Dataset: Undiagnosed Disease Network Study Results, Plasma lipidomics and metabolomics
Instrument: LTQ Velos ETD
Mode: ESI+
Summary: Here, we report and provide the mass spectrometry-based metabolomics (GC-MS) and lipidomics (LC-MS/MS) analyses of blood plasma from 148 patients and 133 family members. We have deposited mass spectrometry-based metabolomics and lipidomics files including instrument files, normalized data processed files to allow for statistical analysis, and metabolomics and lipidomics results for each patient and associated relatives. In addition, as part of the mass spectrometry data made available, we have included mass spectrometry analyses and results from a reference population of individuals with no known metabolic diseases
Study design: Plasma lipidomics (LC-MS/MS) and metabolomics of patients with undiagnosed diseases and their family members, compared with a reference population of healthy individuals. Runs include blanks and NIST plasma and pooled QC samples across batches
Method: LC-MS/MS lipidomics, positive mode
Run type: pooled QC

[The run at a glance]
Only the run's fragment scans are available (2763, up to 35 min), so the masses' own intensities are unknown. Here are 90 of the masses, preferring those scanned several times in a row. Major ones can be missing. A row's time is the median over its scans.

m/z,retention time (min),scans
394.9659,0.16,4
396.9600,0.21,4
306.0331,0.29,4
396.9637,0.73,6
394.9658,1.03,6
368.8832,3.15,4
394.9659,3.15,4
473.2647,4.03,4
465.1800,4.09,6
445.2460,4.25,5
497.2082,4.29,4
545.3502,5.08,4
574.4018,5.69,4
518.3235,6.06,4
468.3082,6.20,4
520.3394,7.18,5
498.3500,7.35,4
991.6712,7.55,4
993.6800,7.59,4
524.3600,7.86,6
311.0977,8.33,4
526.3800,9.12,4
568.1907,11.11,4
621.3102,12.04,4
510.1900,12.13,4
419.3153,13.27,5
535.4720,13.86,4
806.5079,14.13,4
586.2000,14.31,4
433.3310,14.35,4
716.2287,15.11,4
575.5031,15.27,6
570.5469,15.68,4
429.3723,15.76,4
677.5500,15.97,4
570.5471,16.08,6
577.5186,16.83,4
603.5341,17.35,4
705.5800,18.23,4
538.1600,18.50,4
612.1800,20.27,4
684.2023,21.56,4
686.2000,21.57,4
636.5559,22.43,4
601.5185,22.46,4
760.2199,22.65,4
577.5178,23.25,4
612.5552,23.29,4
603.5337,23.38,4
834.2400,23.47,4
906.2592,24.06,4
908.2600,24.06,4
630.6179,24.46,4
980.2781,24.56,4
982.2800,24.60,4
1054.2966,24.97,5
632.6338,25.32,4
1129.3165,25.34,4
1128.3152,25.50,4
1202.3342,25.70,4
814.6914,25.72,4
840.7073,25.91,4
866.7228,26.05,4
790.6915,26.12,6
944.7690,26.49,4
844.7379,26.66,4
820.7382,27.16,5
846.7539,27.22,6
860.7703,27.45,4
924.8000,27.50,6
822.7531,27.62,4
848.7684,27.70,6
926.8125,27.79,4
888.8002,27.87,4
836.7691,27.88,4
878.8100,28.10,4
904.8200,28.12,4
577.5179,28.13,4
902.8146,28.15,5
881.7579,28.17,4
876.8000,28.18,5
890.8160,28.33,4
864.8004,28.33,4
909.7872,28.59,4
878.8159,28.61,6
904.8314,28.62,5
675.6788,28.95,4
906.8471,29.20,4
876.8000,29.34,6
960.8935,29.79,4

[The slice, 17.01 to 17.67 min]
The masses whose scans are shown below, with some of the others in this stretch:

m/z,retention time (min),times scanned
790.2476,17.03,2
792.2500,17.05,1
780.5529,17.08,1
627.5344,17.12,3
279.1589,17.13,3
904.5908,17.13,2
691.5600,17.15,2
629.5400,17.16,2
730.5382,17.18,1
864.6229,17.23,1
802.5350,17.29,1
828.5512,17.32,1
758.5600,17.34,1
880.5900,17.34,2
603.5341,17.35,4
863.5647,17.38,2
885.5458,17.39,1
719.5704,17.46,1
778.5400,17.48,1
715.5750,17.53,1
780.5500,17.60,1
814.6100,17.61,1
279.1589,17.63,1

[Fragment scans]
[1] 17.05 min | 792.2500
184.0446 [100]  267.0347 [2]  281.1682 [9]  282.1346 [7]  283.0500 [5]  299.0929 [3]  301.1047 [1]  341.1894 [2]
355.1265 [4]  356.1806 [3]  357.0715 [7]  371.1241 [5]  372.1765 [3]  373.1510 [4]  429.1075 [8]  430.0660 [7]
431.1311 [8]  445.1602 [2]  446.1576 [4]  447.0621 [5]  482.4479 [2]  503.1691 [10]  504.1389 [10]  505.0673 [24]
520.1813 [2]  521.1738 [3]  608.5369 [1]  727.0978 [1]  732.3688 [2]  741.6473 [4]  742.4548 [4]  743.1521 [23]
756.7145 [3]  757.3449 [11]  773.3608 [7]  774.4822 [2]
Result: Likely siloxane background ion. This scan alone may not settle the call. Estimated probability 0.93.

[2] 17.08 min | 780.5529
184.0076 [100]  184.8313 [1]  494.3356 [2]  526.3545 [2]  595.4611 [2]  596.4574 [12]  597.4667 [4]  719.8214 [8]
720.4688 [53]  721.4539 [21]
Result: Tentative composition C44H79NO8P+. This scan alone may not settle the call. Estimated probability 0.88.

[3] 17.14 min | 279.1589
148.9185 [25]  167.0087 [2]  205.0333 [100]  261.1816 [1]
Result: Tentative composition C16H23O4+. Some main peaks are unassigned, so the spectrum may be mixed.

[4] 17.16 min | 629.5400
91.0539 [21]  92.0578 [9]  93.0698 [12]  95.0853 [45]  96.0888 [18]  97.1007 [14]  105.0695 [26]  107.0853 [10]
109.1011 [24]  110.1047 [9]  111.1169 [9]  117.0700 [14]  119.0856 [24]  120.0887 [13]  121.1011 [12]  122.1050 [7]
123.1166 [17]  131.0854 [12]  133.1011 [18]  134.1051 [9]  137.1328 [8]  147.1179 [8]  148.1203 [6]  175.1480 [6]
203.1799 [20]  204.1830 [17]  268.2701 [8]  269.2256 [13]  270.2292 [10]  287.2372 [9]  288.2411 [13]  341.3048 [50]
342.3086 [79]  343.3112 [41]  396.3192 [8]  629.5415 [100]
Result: Tentative composition C41H71O4+. The selected precursor is its M+2 isotope peak. Estimated probability 0.75.

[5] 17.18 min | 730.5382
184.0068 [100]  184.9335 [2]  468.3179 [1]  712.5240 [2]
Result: Likely the lipid PC 32:2 (C40H77NO8P, [M]+). This scan alone may not settle the call. Estimated probability 0.71.

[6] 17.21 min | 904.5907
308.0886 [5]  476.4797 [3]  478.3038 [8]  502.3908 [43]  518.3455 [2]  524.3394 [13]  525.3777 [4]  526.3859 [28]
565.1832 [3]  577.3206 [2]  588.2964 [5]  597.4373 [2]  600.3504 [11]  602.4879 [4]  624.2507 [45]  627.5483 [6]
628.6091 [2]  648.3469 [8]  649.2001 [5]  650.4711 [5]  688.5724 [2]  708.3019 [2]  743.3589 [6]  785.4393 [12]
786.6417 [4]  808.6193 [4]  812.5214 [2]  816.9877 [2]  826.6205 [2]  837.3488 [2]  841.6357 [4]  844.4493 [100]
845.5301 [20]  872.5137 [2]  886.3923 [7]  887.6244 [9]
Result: Tentative composition C47H87NO13P+. This scan alone may not settle the call. Some main peaks are unassigned, so the spectrum may be mixed.

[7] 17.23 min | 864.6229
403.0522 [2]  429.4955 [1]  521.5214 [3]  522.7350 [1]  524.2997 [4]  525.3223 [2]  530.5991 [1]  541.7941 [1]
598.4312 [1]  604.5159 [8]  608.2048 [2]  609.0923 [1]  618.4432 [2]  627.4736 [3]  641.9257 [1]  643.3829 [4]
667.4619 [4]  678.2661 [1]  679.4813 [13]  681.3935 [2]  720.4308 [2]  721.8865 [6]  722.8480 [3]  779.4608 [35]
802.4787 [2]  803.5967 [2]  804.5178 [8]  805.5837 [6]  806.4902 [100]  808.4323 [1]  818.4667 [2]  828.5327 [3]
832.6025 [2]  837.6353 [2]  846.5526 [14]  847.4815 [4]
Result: Tentative composition C46H90NO11S+. This scan alone may not settle the call. Some main peaks are unassigned, so the spectrum may be mixed.

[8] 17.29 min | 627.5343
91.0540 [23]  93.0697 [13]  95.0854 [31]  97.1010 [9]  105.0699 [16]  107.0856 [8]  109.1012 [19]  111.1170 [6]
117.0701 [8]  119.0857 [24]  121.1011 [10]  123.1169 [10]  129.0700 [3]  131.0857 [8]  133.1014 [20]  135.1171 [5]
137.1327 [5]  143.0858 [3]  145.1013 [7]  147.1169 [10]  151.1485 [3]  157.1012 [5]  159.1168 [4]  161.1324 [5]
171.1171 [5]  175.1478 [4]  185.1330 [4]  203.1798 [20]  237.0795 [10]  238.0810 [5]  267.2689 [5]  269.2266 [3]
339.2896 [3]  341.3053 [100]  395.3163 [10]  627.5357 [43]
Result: Tentative composition C41H71O4+.
Fragment ions:
627.5357 C41H71O4+ precursor
395.3163 C24H43O4+
341.3053 C21H41O3+
267.2689 C18H35O+
203.1798 C15H23+
175.1478 C13H19+
171.1171 C13H15+
161.1324 C12H17+
157.1012 C12H13+
147.1169 C11H15+
145.1013 C11H13+
137.1327 C10H17+
135.1171 C10H15+
133.1014 C10H13+
131.0857 C10H11+
123.1169 C9H15+
121.1011 C9H13+
119.0857 C9H11+
117.0701 C9H9+
111.1170 C8H15+
109.1012 C8H13+
107.0856 C8H11+
105.0699 C8H9+
97.1010 C7H13+
95.0854 C7H11+
93.0697 C7H9+
91.0540 C7H7+

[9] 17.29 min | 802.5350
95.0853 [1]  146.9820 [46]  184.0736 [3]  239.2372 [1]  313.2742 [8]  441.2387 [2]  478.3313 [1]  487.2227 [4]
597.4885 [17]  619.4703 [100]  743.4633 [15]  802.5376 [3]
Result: Ion C44H78NNaO8P+, likely [M+Na]+ of C44H78NO8P; structure open. Estimated probability 0.99. Likely class: Glycerophospholipids.
Fragment ions:
802.5376 C44H78NNaO8P+ precursor
743.4633 C41H69NaO8P+ (C3H9N lost)
597.4885 C39H65O4+
487.2227 C25H37NaO6P+
313.2742 C19H37O3+
146.9820 C2H5NaO4P+

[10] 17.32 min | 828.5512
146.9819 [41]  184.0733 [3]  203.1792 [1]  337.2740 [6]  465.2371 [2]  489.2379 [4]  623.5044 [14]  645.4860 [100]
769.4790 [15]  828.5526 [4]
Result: Ion C46H80NNaO8P+, likely [M+Na]+ of C46H80NO8P; structure open. Estimated probability 0.99. Likely class: Glycerophospholipids.
Fragment ions:
828.5526 C46H80NNaO8P+ precursor
769.4790 C43H71NaO8P+ (C3H9N lost)
623.5044 C41H67O4+
337.2740 C21H37O3+
146.9819 C2H5NaO4P+

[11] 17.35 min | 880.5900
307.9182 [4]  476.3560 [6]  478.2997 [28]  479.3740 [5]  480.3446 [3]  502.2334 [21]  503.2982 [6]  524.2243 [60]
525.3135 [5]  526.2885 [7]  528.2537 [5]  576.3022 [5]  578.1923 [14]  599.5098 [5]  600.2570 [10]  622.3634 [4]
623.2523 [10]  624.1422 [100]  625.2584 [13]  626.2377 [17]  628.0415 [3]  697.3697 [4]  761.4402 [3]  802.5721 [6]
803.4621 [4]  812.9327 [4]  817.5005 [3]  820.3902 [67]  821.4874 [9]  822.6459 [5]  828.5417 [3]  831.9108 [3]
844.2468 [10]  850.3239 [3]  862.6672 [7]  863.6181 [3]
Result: Tentative composition C45H87NO13P+. Some main peaks are unassigned, so the spectrum may be mixed.

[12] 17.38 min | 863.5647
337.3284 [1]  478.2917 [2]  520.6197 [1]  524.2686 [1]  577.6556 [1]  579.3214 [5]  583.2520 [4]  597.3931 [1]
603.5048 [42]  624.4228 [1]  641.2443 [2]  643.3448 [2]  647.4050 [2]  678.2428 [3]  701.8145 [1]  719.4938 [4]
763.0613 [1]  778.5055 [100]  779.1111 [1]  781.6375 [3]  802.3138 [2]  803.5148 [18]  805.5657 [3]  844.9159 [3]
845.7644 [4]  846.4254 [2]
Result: Tentative composition C45H84O13P+. This scan alone may not settle the call.

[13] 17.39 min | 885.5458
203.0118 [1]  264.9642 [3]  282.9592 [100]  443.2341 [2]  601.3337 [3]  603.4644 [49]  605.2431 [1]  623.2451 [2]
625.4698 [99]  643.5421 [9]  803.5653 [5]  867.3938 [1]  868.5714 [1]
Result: Tentative composition C45H83NaO13P+. This scan alone may not settle the call. Estimated probability 0.79.
Fragment ions:
803.5653 C45H80NaO10+ (H3O3P lost)
603.4644 C37H63O6+

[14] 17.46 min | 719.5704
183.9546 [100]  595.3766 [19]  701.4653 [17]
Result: Tentative composition C39H80N2O7P+. This scan alone may not settle the call.

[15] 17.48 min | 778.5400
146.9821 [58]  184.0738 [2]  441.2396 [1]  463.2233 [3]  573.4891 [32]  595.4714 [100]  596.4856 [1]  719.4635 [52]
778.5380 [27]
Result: Tentative composition C42H78NNaO8P+. Estimated probability 0.51. Likely class: Glycerophospholipids.
Fragment ions:
778.5380 C42H78NNaO8P+ precursor
719.4635 C39H69NaO8P+ (C3H9N lost)
573.4891 C37H65O4+
146.9821 C2H5NaO4P+

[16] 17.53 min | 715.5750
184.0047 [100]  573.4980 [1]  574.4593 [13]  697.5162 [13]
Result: Tentative composition C40H80N2O6P+. This scan alone may not settle the call.

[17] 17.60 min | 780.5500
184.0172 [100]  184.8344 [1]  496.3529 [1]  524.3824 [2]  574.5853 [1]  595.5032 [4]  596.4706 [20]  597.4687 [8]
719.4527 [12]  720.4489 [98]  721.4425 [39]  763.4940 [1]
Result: The ion is C44H79NO8P+. Some main peaks are unassigned, so the spectrum may be mixed.

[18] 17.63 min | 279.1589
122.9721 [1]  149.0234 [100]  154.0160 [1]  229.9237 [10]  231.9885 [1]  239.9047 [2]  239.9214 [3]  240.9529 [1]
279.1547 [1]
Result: Ion C16H23O4+, likely [M+H]+ of C16H22O4; structure open. Estimated probability 0.92.
Fragment ions:
149.0234 C8H5O3+ (C8H18O lost)

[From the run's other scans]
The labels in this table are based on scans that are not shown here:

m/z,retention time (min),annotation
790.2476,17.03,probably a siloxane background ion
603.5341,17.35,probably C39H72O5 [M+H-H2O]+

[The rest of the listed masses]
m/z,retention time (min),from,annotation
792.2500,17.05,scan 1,probably a siloxane background ion
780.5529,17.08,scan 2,tentatively C44H79NO8P+
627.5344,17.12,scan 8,tentatively C41H71O4+
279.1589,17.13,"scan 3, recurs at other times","tentatively C16H23O4+ (the spectrum may be mixed) (perhaps background, or a peak's tail)"
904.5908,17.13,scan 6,tentatively C47H87NO13P+ (the spectrum may be mixed)
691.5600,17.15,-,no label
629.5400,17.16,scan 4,perhaps an isotope peak of C41H71O4+
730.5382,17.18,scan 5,"likely PC 32:2, C40H77NO8P [M]+"
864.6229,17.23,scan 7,tentatively C46H90NO11S+ (the spectrum may be mixed)
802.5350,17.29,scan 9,probably C44H78NO8P [M+Na]+
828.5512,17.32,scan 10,probably C46H80NO8P [M+Na]+
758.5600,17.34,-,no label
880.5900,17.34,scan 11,tentatively C45H87NO13P+ (the spectrum may be mixed)
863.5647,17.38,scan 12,tentatively C45H84O13P+
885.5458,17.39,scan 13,tentatively C45H83NaO13P+
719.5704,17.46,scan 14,tentatively C39H80N2O7P+
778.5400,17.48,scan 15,tentatively C42H78NNaO8P+
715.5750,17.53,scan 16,tentatively C40H80N2O6P+
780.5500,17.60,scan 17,probably C44H79NO8P+ (the spectrum may be mixed)
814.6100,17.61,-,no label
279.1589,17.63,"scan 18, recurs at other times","probably C16H22O4 [M+H]+ (perhaps background, or a peak's tail)"